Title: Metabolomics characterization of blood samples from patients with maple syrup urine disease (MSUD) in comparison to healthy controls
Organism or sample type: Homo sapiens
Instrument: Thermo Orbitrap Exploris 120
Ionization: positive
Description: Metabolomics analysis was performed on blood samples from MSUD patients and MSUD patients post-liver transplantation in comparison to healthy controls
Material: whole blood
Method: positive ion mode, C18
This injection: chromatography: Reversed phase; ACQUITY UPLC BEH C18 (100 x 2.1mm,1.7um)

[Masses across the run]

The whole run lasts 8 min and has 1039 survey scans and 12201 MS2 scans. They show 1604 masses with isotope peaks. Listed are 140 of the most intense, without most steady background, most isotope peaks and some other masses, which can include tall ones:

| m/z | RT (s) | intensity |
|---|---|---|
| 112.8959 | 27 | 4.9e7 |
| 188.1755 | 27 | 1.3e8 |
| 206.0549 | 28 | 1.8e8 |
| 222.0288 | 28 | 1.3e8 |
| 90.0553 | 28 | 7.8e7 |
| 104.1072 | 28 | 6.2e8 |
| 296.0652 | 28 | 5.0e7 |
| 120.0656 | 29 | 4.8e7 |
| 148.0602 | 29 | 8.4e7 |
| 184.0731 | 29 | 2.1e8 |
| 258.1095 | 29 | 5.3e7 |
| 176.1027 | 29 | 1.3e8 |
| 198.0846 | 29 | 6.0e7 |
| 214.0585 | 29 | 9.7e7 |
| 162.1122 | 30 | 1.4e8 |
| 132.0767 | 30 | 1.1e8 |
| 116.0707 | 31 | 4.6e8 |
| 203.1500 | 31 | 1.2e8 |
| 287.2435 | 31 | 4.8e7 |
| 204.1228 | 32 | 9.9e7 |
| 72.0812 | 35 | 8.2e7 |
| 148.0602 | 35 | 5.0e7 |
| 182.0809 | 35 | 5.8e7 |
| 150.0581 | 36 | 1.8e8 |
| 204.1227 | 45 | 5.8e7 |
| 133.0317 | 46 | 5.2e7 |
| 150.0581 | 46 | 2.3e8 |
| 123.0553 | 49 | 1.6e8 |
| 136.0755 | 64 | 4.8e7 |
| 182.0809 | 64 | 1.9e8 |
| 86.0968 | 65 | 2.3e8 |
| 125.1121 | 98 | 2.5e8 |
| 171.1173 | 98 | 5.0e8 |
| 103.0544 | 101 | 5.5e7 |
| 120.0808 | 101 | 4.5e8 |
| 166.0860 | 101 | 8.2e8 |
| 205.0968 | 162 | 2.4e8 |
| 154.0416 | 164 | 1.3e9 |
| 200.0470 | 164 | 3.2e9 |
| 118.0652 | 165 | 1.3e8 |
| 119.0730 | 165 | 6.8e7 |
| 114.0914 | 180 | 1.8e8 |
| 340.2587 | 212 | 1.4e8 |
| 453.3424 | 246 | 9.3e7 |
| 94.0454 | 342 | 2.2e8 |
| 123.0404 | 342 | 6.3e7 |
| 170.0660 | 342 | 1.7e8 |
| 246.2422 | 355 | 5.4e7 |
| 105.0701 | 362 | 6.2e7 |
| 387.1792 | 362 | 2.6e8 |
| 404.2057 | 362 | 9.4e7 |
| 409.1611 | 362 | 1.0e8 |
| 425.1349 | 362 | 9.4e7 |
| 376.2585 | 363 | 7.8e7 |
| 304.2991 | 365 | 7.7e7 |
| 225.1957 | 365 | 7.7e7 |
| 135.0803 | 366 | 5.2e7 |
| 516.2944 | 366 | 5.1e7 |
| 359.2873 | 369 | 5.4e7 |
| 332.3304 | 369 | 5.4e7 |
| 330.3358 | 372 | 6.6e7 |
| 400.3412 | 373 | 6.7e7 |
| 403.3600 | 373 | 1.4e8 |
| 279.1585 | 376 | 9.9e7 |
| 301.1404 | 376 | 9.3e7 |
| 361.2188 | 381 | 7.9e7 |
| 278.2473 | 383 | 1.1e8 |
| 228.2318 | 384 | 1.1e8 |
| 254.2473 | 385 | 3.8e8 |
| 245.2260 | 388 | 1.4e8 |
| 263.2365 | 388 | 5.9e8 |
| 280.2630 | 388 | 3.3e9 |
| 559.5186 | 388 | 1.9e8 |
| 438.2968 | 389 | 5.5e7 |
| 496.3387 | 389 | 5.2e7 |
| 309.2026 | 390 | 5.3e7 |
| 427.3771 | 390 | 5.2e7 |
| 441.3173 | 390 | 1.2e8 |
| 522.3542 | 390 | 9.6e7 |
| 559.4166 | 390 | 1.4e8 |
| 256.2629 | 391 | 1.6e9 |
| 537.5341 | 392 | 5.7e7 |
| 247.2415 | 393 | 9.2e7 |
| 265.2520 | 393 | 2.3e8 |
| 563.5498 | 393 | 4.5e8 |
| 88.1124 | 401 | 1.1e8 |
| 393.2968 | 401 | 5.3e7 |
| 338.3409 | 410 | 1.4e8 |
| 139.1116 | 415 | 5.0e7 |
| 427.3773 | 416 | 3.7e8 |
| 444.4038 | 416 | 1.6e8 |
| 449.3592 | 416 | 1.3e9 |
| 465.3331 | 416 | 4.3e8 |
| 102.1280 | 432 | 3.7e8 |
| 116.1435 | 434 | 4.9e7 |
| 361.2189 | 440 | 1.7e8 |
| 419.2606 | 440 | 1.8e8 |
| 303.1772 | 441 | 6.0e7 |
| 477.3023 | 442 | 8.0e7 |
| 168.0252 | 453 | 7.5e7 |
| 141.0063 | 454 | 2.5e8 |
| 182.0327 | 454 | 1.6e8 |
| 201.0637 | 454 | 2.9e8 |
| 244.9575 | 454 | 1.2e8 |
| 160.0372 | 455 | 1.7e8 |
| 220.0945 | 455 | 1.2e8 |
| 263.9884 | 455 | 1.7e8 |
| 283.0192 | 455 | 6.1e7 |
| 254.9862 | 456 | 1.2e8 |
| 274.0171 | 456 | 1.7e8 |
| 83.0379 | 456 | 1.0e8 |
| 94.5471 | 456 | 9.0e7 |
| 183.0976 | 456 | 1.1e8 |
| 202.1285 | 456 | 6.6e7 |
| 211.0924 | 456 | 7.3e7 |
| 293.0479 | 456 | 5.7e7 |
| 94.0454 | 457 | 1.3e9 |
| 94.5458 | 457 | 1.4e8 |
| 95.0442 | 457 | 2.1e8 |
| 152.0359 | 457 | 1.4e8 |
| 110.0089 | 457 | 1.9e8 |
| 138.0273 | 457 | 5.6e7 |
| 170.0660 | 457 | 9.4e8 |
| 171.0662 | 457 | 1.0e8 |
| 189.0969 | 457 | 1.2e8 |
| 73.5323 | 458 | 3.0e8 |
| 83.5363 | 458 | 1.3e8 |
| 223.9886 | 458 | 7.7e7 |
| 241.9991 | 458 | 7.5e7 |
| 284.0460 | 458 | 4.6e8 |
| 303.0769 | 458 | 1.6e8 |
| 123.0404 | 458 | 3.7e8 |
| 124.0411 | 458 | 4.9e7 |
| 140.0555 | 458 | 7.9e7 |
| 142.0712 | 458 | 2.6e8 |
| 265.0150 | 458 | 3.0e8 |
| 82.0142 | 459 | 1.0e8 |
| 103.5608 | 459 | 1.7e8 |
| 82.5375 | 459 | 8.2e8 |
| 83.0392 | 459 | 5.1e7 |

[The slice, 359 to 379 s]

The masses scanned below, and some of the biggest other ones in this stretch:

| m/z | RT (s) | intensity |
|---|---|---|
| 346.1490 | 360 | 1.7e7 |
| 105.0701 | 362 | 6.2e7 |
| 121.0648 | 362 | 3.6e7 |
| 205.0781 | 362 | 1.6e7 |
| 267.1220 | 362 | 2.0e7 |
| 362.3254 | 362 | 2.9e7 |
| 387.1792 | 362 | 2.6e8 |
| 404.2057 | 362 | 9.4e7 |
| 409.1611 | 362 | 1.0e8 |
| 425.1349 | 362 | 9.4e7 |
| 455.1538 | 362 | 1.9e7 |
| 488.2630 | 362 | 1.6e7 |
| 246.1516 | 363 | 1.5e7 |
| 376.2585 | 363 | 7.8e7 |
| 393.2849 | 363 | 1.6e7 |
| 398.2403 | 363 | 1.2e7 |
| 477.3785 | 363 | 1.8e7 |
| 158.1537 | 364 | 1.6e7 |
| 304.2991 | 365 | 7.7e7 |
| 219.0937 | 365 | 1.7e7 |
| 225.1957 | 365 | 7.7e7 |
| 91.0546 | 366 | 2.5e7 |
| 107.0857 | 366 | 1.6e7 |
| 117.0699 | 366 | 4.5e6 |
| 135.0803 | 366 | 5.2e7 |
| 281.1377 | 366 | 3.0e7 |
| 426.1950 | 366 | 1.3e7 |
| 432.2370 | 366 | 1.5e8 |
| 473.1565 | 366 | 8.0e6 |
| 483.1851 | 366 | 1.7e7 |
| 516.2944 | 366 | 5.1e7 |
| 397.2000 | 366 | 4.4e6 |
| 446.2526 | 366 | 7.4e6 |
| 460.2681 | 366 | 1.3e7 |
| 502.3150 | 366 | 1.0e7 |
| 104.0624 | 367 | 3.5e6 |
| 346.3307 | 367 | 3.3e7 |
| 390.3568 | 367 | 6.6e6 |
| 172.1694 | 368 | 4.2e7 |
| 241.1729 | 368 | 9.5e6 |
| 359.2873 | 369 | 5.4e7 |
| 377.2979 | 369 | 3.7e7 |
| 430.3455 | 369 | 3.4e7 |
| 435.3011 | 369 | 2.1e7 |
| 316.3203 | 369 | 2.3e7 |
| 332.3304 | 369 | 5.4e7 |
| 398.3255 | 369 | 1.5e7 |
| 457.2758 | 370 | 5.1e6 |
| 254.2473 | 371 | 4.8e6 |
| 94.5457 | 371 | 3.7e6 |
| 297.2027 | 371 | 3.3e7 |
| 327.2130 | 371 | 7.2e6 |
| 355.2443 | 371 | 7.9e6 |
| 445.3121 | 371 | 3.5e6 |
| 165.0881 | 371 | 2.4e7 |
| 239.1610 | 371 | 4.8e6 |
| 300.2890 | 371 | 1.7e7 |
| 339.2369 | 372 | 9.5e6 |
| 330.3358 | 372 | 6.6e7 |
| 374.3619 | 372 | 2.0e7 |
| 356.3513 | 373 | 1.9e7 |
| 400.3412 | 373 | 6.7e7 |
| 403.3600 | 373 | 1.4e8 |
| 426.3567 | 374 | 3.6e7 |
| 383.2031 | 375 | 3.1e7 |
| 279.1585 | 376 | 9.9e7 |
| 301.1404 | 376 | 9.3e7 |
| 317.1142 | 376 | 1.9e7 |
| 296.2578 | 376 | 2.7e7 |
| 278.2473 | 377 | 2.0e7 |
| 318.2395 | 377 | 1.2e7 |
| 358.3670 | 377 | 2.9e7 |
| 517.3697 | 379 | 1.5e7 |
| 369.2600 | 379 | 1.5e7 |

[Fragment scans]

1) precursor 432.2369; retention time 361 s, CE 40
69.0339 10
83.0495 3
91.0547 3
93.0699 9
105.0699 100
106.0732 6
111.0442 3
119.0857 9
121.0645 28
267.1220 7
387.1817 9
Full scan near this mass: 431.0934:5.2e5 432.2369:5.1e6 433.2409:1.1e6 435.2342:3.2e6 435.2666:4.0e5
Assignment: Best ion formula, uncertain: C24H34NO6+. (p = 0.85).
Fragment ions: 69.0339 = C4H5O+; 93.0699 = C7H9+; 105.0699 = C8H9+; 119.0857 = C9H11+; 121.0645 = C8H9O+; 267.1220 = C14H19O5+ (C10H15NO lost); 387.1817 = C22H27O6+ (C2H7N lost)

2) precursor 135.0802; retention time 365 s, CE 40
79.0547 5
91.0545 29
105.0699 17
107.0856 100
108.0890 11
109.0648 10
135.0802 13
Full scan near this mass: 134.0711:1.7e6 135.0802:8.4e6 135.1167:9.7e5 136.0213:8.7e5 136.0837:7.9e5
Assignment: Ion formula C9H11O+; adduct and structure open. (p = 1.00). Likely class: Benzene and substituted derivatives. Possibly formed in the source.
Fragment ions: 79.0547 = C6H7+ (C3H4O lost); 91.0545 = C7H7+ (C2H4O lost); 105.0699 = C8H9+ (CH2O lost); 107.0856 = C8H11+ (CO lost); 109.0648 = C7H9O+ (C2H2 lost); 135.0802 = precursor

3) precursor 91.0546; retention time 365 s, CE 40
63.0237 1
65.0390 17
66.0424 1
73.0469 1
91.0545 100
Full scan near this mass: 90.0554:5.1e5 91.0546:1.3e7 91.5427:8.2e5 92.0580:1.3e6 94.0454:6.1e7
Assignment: Comes out with scan 2, which has this ion among its fragments, so it may be a piece broken off in the ion source. From this scan alone: Best ion formula, uncertain: C7H7+. (p = 0.85).
Fragment ions: 65.0390 = C5H5+ (C2H2 lost); 91.0545 = precursor

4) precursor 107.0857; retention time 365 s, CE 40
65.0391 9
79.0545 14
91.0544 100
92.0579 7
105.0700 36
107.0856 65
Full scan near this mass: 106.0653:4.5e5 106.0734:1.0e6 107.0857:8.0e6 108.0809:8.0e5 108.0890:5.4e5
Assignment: Appears at about the same time as scan 2, whose fragments include this mass, so it may be a piece broken off in the ion source. Without that clue: Ion formula C8H11+; adduct and structure open. (p = 1.00).
Fragment ions: 65.0391 = C5H5+ (C3H6 lost); 79.0545 = C6H7+ (C2H4 lost); 91.0544 = C7H7+ (CH4 lost); 107.0856 = precursor
Possible structures for C8H12O [M+H-H2O]+ (probability): 0.07 2,5-dimethylcyclohexa-2,4-dien-1-ol, CC1=CC=C(C)C(O)C1; 0.06 1,5-dimethylcyclohexa-2,4-dien-1-ol, CC1=CC=CC(C)(O)C1; 0.05 1,4-dimethylcyclohexa-2,4-dien-1-ol, CC1=CCC(C)(O)C=C1; 0.82 not listed

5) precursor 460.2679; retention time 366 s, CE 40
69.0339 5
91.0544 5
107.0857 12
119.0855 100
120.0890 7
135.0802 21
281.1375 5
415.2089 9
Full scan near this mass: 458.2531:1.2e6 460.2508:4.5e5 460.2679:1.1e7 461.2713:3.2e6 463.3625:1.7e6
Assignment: By mass alone: 135.0802 C9H11O+, 119.0855 C9H11+, 107.0857 C8H11+, 69.0339 C4H5O+. No formula scored well. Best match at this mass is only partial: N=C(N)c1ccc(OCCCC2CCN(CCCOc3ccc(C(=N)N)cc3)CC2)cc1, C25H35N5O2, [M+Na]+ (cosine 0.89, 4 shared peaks).

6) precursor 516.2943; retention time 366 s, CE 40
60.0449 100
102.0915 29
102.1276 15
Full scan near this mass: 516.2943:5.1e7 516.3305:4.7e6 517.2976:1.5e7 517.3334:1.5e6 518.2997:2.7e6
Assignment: Level 4: C29H42NO7+.
Fragment ions: 60.0449 = C2H6NO+; 102.0915 = C5H12NO+; 102.1276 = C6H16N+

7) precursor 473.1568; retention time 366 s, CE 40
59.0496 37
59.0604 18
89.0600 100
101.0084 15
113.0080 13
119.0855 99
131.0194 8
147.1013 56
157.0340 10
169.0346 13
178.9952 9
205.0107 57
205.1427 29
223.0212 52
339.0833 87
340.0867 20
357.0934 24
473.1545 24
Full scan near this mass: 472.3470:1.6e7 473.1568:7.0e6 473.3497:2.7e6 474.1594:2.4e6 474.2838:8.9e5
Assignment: By mass alone: 147.1013 C7H15O3+, 119.0855 C9H11+, 89.0600 C4H9O2+, 59.0604 C2H7N2+, 59.0496 C3H7O+. Often a marker: 89.0600 (polyethylene glycol unit); isomers are possible. No formula scored well. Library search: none.

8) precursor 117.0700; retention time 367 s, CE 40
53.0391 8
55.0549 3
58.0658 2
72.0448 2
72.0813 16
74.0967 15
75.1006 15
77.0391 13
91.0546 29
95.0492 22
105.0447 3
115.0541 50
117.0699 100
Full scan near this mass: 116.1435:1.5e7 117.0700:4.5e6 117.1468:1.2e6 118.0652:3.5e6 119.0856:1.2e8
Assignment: Ion formula C9H9+; adduct and structure open. Possibly formed in the source.

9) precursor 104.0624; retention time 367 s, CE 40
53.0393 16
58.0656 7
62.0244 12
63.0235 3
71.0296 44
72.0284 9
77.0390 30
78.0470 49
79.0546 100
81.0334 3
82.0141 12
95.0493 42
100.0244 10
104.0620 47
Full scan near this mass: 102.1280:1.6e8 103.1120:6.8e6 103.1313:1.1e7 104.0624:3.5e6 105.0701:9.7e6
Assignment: By mass alone: 77.0390 C6H5+. No formula scored well. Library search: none. The spectrum may be mixed.

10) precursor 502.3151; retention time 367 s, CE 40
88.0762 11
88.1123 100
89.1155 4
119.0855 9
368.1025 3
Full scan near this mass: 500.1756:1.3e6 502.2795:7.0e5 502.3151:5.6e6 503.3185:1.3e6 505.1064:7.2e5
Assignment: Best ion formula, uncertain: C29H44NO6+. This spectrum alone may not be enough to confirm it. (p = 0.78).
Fragment ions: 119.0855 = C9H11+

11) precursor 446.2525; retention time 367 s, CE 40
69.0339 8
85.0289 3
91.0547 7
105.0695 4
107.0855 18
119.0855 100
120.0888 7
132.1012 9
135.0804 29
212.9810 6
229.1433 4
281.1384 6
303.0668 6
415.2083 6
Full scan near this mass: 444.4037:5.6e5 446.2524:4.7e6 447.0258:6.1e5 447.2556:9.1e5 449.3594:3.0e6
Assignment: Ion C25H36NO6+, likely [M+NH4]+ of C25H32O6; structure open. (p = 0.87).
Fragment ions: 69.0339 = C4H5O+; 91.0547 = C7H7+; 105.0695 = C8H9+; 107.0855 = C8H11+; 119.0855 = C9H11+; 135.0804 = C9H11O+; 281.1384 = C15H21O5+ (C10H15NO lost)
Possible structures for C25H32O6 [M+NH4]+ (probability): 0.13 Cc1ccc(C2OC(C(O)CO)C3OC(c4ccc(C)c(C)c4)OC(C)C3O2)cc1C; 0.09 Cc1ccc(C2OC3COC(c4ccc(C(C)C)cc4)OC3C(C(O)CO)O2)cc1C; 0.05 Cc1ccc(C2OCC3OC(c4ccc(C(C)C)cc4)OC(C(O)CO)C3O2)cc1C; 0.73 not listed

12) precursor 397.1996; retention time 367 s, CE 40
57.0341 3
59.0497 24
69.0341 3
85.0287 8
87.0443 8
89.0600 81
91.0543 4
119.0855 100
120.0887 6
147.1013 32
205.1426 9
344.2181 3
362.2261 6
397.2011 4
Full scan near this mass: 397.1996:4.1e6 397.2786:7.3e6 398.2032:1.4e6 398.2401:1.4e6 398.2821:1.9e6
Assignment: Best ion formula, uncertain: C24H29O5+. (p = 0.55) The spectrum may be mixed.
Fragment ions: 59.0497 = C3H7O+; 85.0287 = C4H5O2+; 87.0443 = C4H7O2+; 119.0855 = C9H11+; 147.1013 = C7H15O3+; 205.1426 = C10H21O4+ (C14H8O lost); 397.2011 = precursor

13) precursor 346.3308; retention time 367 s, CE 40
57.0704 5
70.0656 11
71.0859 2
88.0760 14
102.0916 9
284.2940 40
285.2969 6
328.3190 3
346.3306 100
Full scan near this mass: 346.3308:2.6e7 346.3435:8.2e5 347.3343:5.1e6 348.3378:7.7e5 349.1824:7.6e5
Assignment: [M+H]+ of C20H43NO3; a weak lead is 2-[2-(2-hydroxyethoxy)ethyl-tetradecylamino]ethanol, CCCCCCCCCCCCCCN(CCO)CCOCCO or something close to it. (p = 0.54).
Fragment ions: 57.0704 = C4H9+; 70.0656 = C4H8N+; 71.0859 = C5H11+; 88.0760 = C4H10NO+; 102.0916 = C5H12NO+; 284.2940 = C18H38NO+ (C2H6O2 lost); 346.3306 = precursor

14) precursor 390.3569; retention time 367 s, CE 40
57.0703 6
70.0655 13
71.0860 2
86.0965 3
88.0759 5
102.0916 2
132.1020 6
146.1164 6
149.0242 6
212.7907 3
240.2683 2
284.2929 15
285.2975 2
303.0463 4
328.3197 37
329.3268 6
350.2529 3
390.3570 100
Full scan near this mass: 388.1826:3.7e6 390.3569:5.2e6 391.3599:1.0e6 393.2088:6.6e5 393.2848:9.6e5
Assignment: Ion formula C22H48NO4+; adduct and structure open.

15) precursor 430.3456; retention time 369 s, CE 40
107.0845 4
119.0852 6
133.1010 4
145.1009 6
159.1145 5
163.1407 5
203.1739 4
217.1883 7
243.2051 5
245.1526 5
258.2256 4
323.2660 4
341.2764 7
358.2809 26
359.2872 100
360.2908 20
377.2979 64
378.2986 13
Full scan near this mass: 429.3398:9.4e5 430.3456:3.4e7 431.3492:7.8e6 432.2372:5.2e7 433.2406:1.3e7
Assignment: By mass alone: 145.1009 C11H13+, 119.0852 C9H11+. No formula scored well. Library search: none.

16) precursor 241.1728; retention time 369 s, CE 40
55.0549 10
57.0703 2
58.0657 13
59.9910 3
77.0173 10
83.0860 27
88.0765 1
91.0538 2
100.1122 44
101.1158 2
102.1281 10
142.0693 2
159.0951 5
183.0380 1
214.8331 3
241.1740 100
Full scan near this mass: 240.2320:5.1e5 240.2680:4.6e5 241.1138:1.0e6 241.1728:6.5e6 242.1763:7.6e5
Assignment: [M+H]+ of C13H24N2S, probably N,N'-Dicyclohexylthiourea, S=C(NC1CCCCC1)NC1CCCCC1. (p = 0.89). Likely class: Thioureas.
Fragment ions: 55.0549 = C4H7+ (C9H18N2S lost); 57.0703 = C4H9+ (C9H16N2S lost); 58.0657 = C3H8N+ (C10H17NS lost); 59.9910 = CH2NS+ (C12H23N lost); 83.0860 = C6H11+ (C7H14N2S lost); 100.1122 = C6H14N+ (C7H11NS lost); 102.1281 = C6H16N+ (C7H9NS lost); 142.0693 = C7H12NS+ (C6H13N lost); 159.0951 = C7H15N2S+ (C6H10 lost); 241.1740 = precursor
Possible structures for C13H24N2S [M+H]+ (probability): 0.89 N,N'-Dicyclohexylthiourea, S=C(NC1CCCCC1)NC1CCCCC1; 0.11 not listed

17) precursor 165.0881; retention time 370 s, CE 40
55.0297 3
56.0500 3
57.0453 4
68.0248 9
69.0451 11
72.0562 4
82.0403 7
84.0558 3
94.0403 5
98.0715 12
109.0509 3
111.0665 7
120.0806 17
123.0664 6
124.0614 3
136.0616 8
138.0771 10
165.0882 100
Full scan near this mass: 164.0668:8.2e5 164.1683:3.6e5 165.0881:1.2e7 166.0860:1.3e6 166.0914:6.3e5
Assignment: Best ion formula, uncertain: C6H9N6+. This spectrum alone may not be enough to confirm it. (p = 0.83).
Fragment ions: 55.0297 = C2H3N2+ (C4H6N4 lost); 56.0500 = C3H6N+ (C3H3N5 lost); 57.0453 = C2H5N2+ (C4H4N4 lost); 69.0451 = C3H5N2+ (C3H4N4 lost); 82.0403 = C3H4N3+ (C3H5N3 lost); 84.0558 = C3H6N3+ (C3H3N3 lost); 94.0403 = C4H4N3+ (C2H5N3 lost); 98.0715 = C4H8N3+ (C2HN3 lost); 109.0509 = C4H5N4+ (C2H4N2 lost); 111.0665 = C4H7N4+ (C2H2N2 lost); 123.0664 = C5H7N4+ (CH2N2 lost); 136.0616 = C5H6N5+ (CH3N lost); 138.0771 = C5H8N5+ (HCN lost); 165.0882 = precursor

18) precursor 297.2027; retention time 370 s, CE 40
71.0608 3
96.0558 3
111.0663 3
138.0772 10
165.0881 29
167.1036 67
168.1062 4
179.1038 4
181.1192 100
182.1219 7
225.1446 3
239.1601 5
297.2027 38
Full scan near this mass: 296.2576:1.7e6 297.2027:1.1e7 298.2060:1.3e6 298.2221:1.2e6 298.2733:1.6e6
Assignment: By mass alone: 138.0772 C5H8N5+. Candidate ion formulas, none certain: C13H25N6O2+, score 0.46. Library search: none.

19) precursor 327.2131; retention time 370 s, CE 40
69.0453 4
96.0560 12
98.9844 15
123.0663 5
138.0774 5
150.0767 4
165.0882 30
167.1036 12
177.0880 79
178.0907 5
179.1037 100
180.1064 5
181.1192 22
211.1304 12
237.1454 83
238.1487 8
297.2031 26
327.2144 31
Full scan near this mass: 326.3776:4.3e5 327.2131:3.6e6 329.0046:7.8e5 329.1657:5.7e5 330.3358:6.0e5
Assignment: Precursor loses CH2O to 297.2031. By mass alone: 138.0774 C5H8N5+, 96.0560 C4H6N3+. Candidate ion formulas, none certain: C14H27N6O3+, score 0.27. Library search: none.

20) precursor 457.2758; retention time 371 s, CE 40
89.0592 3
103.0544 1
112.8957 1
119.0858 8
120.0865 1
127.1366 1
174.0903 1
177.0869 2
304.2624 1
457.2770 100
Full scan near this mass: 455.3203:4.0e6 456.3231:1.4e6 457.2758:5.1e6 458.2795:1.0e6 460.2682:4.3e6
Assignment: By mass alone: 119.0858 C9H11+, 103.0544 C8H7+, 89.0592 C4H9O2+. Often a marker: 89.0592 (polyethylene glycol unit); isomers are possible. No formula scored well. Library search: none.

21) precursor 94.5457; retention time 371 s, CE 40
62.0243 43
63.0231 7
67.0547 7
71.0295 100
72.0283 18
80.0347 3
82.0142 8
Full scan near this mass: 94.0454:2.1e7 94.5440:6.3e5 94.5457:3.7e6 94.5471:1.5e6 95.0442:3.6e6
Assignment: No formula scored well. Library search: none. The spectrum may be mixed.

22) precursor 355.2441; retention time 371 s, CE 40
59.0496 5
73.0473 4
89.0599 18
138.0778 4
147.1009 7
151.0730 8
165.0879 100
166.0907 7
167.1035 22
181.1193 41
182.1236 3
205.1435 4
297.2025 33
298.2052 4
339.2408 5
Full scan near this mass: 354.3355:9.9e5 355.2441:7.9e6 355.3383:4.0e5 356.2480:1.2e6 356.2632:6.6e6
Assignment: By mass alone: 89.0599 C4H9O2+. Often a marker: 89.0599 (polyethylene glycol unit); isomers are possible. No formula scored well. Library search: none.

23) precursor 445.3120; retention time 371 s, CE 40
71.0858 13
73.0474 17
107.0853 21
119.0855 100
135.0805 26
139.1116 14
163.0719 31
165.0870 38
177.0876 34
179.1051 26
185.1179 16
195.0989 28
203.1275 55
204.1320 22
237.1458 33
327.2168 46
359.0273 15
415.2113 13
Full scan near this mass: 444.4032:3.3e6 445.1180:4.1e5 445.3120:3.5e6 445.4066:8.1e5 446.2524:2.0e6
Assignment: By mass alone: 139.1116 C9H15O+, 135.0805 C9H11O+, 119.0855 C9H11+, 107.0853 C8H11+, 71.0858 C5H11+. No formula scored well. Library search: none.

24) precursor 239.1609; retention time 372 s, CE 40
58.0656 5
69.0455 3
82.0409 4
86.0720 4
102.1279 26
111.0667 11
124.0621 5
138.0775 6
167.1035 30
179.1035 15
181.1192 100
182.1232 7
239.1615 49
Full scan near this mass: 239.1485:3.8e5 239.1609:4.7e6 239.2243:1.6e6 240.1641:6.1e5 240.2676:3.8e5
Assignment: By mass alone: 138.0775 C5H8N5+, 111.0667 C4H7N4+, 102.1279 C6H16N+, 58.0656 C3H8N+. Candidate ion formulas, none certain: C10H19N6O+, score 0.48. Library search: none.

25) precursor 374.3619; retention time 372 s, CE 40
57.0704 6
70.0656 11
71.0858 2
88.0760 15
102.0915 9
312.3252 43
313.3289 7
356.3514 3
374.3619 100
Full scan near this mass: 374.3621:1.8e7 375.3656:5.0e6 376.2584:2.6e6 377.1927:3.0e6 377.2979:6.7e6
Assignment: [M+H]+ of C22H47NO3; a weak lead is 2-[hexadecyl-[2-(2-hydroxyethoxy)ethyl]amino]ethanol, CCCCCCCCCCCCCCCCN(CCO)CCOCCO or something close to it. (p = 0.62).
Fragment ions: 57.0704 = C4H9+; 70.0656 = C4H8N+; 71.0858 = C5H11+; 88.0760 = C4H10NO+; 102.0915 = C5H12NO+; 312.3252 = C20H42NO+ (C2H6O2 lost); 356.3514 = C22H46NO2+ (H2O lost); 374.3619 = precursor

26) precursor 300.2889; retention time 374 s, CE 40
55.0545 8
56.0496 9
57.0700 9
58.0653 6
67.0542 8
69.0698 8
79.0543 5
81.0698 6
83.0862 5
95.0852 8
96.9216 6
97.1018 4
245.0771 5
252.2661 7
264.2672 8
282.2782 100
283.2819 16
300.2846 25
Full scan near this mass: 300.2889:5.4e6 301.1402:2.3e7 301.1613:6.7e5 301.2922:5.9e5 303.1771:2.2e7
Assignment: Ion formula C18H38NO2+; adduct and structure open.

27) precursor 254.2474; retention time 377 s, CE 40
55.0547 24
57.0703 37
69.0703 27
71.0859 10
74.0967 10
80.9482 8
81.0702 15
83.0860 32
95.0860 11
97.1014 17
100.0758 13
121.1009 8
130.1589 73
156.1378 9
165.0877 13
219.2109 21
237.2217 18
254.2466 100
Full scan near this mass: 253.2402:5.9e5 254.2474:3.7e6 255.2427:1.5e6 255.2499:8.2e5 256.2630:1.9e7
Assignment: Ion formula C16H32NO+; adduct and structure open. (p = 1.00).
Fragment ions: 55.0547 = C4H7+ (C12H25NO lost); 57.0703 = C4H9+ (C12H23NO lost); 69.0703 = C5H9+ (C11H23NO lost); 71.0859 = C5H11+ (C11H21NO lost); 74.0967 = C4H12N+ (C12H20O lost); 81.0702 = C6H9+ (C10H23NO lost); 83.0860 = C6H11+ (C10H21NO lost); 95.0860 = C7H11+ (C9H21NO lost); 97.1014 = C7H13+ (C9H19NO lost); 100.0758 = C5H10NO+ (C11H22 lost); 121.1009 = C9H13+; 130.1589 = C8H20N+ (C8H12O lost); 156.1378 = C9H18NO+ (C7H14 lost); 219.2109 = C16H27+ (H2O + NH3 lost); 237.2217 = C16H29O+ (NH3 lost); 254.2466 = precursor

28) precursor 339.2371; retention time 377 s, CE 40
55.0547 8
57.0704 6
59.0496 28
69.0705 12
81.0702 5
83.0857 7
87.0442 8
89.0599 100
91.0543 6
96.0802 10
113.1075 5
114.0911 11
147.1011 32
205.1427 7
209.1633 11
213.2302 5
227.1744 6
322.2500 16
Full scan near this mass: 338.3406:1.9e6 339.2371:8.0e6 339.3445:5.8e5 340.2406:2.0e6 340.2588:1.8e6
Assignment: Ion C16H35O7+, likely [M+H]+ of C16H34O7; structure open. (p = 0.98). Likely class: Organooxygen compounds.
Fragment ions: 55.0547 = C4H7+; 57.0704 = C4H9+; 59.0496 = C3H7O+; 69.0705 = C5H9+; 81.0702 = C6H9+; 83.0857 = C6H11+; 87.0442 = C4H7O2+; 89.0599 = C4H9O2+; 91.0543 = C7H7+; 147.1011 = C7H15O3+ (C9H20O4 lost); 205.1427 = C10H21O4+ (C6H14O3 lost)
Possible structures for C16H34O7 [M+H]+ (probability): 0.09 CC(O)COC(C)COC(C)COC(C)COCCOCCO; 0.03 CC(CO)OCC(C)OCC(C)OCC(C)OCCOCCO (in silico); 0.88 not listed

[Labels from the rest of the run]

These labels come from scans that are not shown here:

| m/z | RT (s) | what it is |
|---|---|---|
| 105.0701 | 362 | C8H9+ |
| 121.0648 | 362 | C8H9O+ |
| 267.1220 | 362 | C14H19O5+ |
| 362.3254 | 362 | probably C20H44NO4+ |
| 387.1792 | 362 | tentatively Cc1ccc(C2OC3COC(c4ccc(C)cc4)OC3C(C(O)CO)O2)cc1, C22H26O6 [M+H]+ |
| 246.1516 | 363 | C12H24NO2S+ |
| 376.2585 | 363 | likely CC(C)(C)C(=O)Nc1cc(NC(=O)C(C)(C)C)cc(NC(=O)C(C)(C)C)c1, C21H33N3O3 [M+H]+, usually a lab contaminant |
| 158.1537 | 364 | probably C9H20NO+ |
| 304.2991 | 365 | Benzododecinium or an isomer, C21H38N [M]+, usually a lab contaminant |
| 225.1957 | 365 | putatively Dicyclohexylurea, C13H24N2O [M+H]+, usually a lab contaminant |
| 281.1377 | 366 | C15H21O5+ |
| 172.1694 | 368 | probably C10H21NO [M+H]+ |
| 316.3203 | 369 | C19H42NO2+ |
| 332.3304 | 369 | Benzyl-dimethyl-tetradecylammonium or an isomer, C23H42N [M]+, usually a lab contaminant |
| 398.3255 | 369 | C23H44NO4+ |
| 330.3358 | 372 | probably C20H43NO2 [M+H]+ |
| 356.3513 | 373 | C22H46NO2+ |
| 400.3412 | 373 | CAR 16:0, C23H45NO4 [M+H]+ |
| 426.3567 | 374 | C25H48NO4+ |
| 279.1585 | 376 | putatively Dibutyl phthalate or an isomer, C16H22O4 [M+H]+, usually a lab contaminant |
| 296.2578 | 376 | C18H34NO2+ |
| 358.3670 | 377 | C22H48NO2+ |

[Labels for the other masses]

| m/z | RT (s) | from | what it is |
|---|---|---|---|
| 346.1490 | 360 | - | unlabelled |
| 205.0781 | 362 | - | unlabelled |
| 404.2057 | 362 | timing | probably [M+NH4]+ of the molecule that gives 387.1792 (C22H26O6) |
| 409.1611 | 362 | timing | probably [M+Na]+ of the molecule that gives 387.1792 (C22H26O6) |
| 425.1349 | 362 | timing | probably [M+K]+ of the molecule that gives 387.1792 (C22H26O6) |
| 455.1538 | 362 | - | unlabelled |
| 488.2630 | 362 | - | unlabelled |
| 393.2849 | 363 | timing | probably [M+NH4]+ of the molecule that gives 376.2585 (C21H33N3O3), usually a lab contaminant |
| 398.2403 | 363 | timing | probably [M+Na]+ of the molecule that gives 376.2585 (C21H33N3O3), usually a lab contaminant |
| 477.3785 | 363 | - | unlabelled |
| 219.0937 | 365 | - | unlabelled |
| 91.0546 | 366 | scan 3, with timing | C7H7+, probably an in-source fragment of the molecule that gives 135.0803 (C9H11O+) |
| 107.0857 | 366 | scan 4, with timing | C8H11+, probably an in-source fragment of the molecule that gives 135.0803 (C9H11O+) |
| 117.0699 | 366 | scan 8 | probably C9H9+ |
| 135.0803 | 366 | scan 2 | C9H11O+ |
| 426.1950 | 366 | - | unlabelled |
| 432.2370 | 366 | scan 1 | tentatively C24H34NO6+ |
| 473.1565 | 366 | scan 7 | unlabelled |
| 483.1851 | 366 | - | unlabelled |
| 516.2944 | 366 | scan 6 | C29H42NO7+ |
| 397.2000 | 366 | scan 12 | tentatively C24H29O5+ (the spectrum may be mixed) |
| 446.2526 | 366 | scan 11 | probably C25H32O6 [M+NH4]+ |
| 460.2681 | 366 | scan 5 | unlabelled |
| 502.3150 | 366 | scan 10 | tentatively C29H44NO6+ |
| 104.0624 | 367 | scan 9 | unlabelled |
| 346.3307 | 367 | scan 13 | tentatively 2-[2-(2-hydroxyethoxy)ethyl-tetradecylamino]ethanol or an isomer, C20H43NO3 [M+H]+, usually a lab contaminant |
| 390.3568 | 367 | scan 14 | probably C22H48NO4+ |
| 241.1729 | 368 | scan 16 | likely N,N'-Dicyclohexylthiourea, C13H24N2S [M+H]+, usually a lab contaminant |
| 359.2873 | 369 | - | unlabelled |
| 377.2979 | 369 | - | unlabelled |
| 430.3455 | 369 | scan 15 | unlabelled |
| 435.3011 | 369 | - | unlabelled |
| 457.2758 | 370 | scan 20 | unlabelled |
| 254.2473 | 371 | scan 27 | C16H32NO+ |
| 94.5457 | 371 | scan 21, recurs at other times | unlabelled (perhaps background, or a peak's tail) |
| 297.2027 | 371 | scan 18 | unlabelled |
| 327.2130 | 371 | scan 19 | unlabelled |
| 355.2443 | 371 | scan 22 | unlabelled |
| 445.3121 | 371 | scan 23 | unlabelled |
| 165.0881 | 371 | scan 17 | tentatively C6H9N6+ |
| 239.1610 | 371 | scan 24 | unlabelled |
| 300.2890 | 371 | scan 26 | probably C18H38NO2+ |
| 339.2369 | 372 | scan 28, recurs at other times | probably C16H34O7 [M+H]+ (perhaps background, or a peak's tail) |
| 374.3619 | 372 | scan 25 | tentatively 2-[hexadecyl-[2-(2-hydroxyethoxy)ethyl]amino]ethanol or an isomer, C22H47NO3 [M+H]+, usually a lab contaminant |
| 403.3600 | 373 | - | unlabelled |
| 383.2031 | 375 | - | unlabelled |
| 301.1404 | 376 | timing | probably [M+Na]+ of the molecule that gives 279.1585 (putatively Dibutyl phthalate or an isomer), usually a lab contaminant |
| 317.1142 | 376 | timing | probably [M+K]+ of the molecule that gives 279.1585 (putatively Dibutyl phthalate or an isomer), usually a lab contaminant |
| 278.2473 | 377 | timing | probably [M+H-H2O]+ of the molecule that gives 296.2578 (C18H33NO2) |
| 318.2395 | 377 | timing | probably [M+Na]+ of the molecule that gives 296.2578 (C18H33NO2) |
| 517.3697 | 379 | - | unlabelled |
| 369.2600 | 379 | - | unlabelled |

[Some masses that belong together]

- At 362 s, 4 masses probably come from one molecule, tentatively Cc1ccc(C2OC3COC(c4ccc(C)cc4)OC3C(C(O)CO)O2)cc1 (C22H26O6): 387.1792 [M+H]+, 409.1611 [M+Na]+, 404.2057 [M+NH4]+ and 425.1349 [M+K]+.
- At 363 s, 3 masses probably come from one molecule, likely CC(C)(C)C(=O)Nc1cc(NC(=O)C(C)(C)C)cc(NC(=O)C(C)(C)C)c1 (C21H33N3O3), usually a lab contaminant: 376.2585 [M+H]+, 398.2403 [M+Na]+ and 393.2849 [M+NH4]+.
- At 376 s, 3 masses probably come from one molecule, putatively Dibutyl phthalate or an isomer (C16H22O4), usually a lab contaminant: 279.1585 [M+H]+, 301.1404 [M+Na]+ and 317.1142 [M+K]+.
- At 376 s, 3 masses probably come from one molecule, C18H33NO2: 296.2578 [M+H]+, 318.2395 [M+Na]+ and 278.2473 [M+H-H2O]+.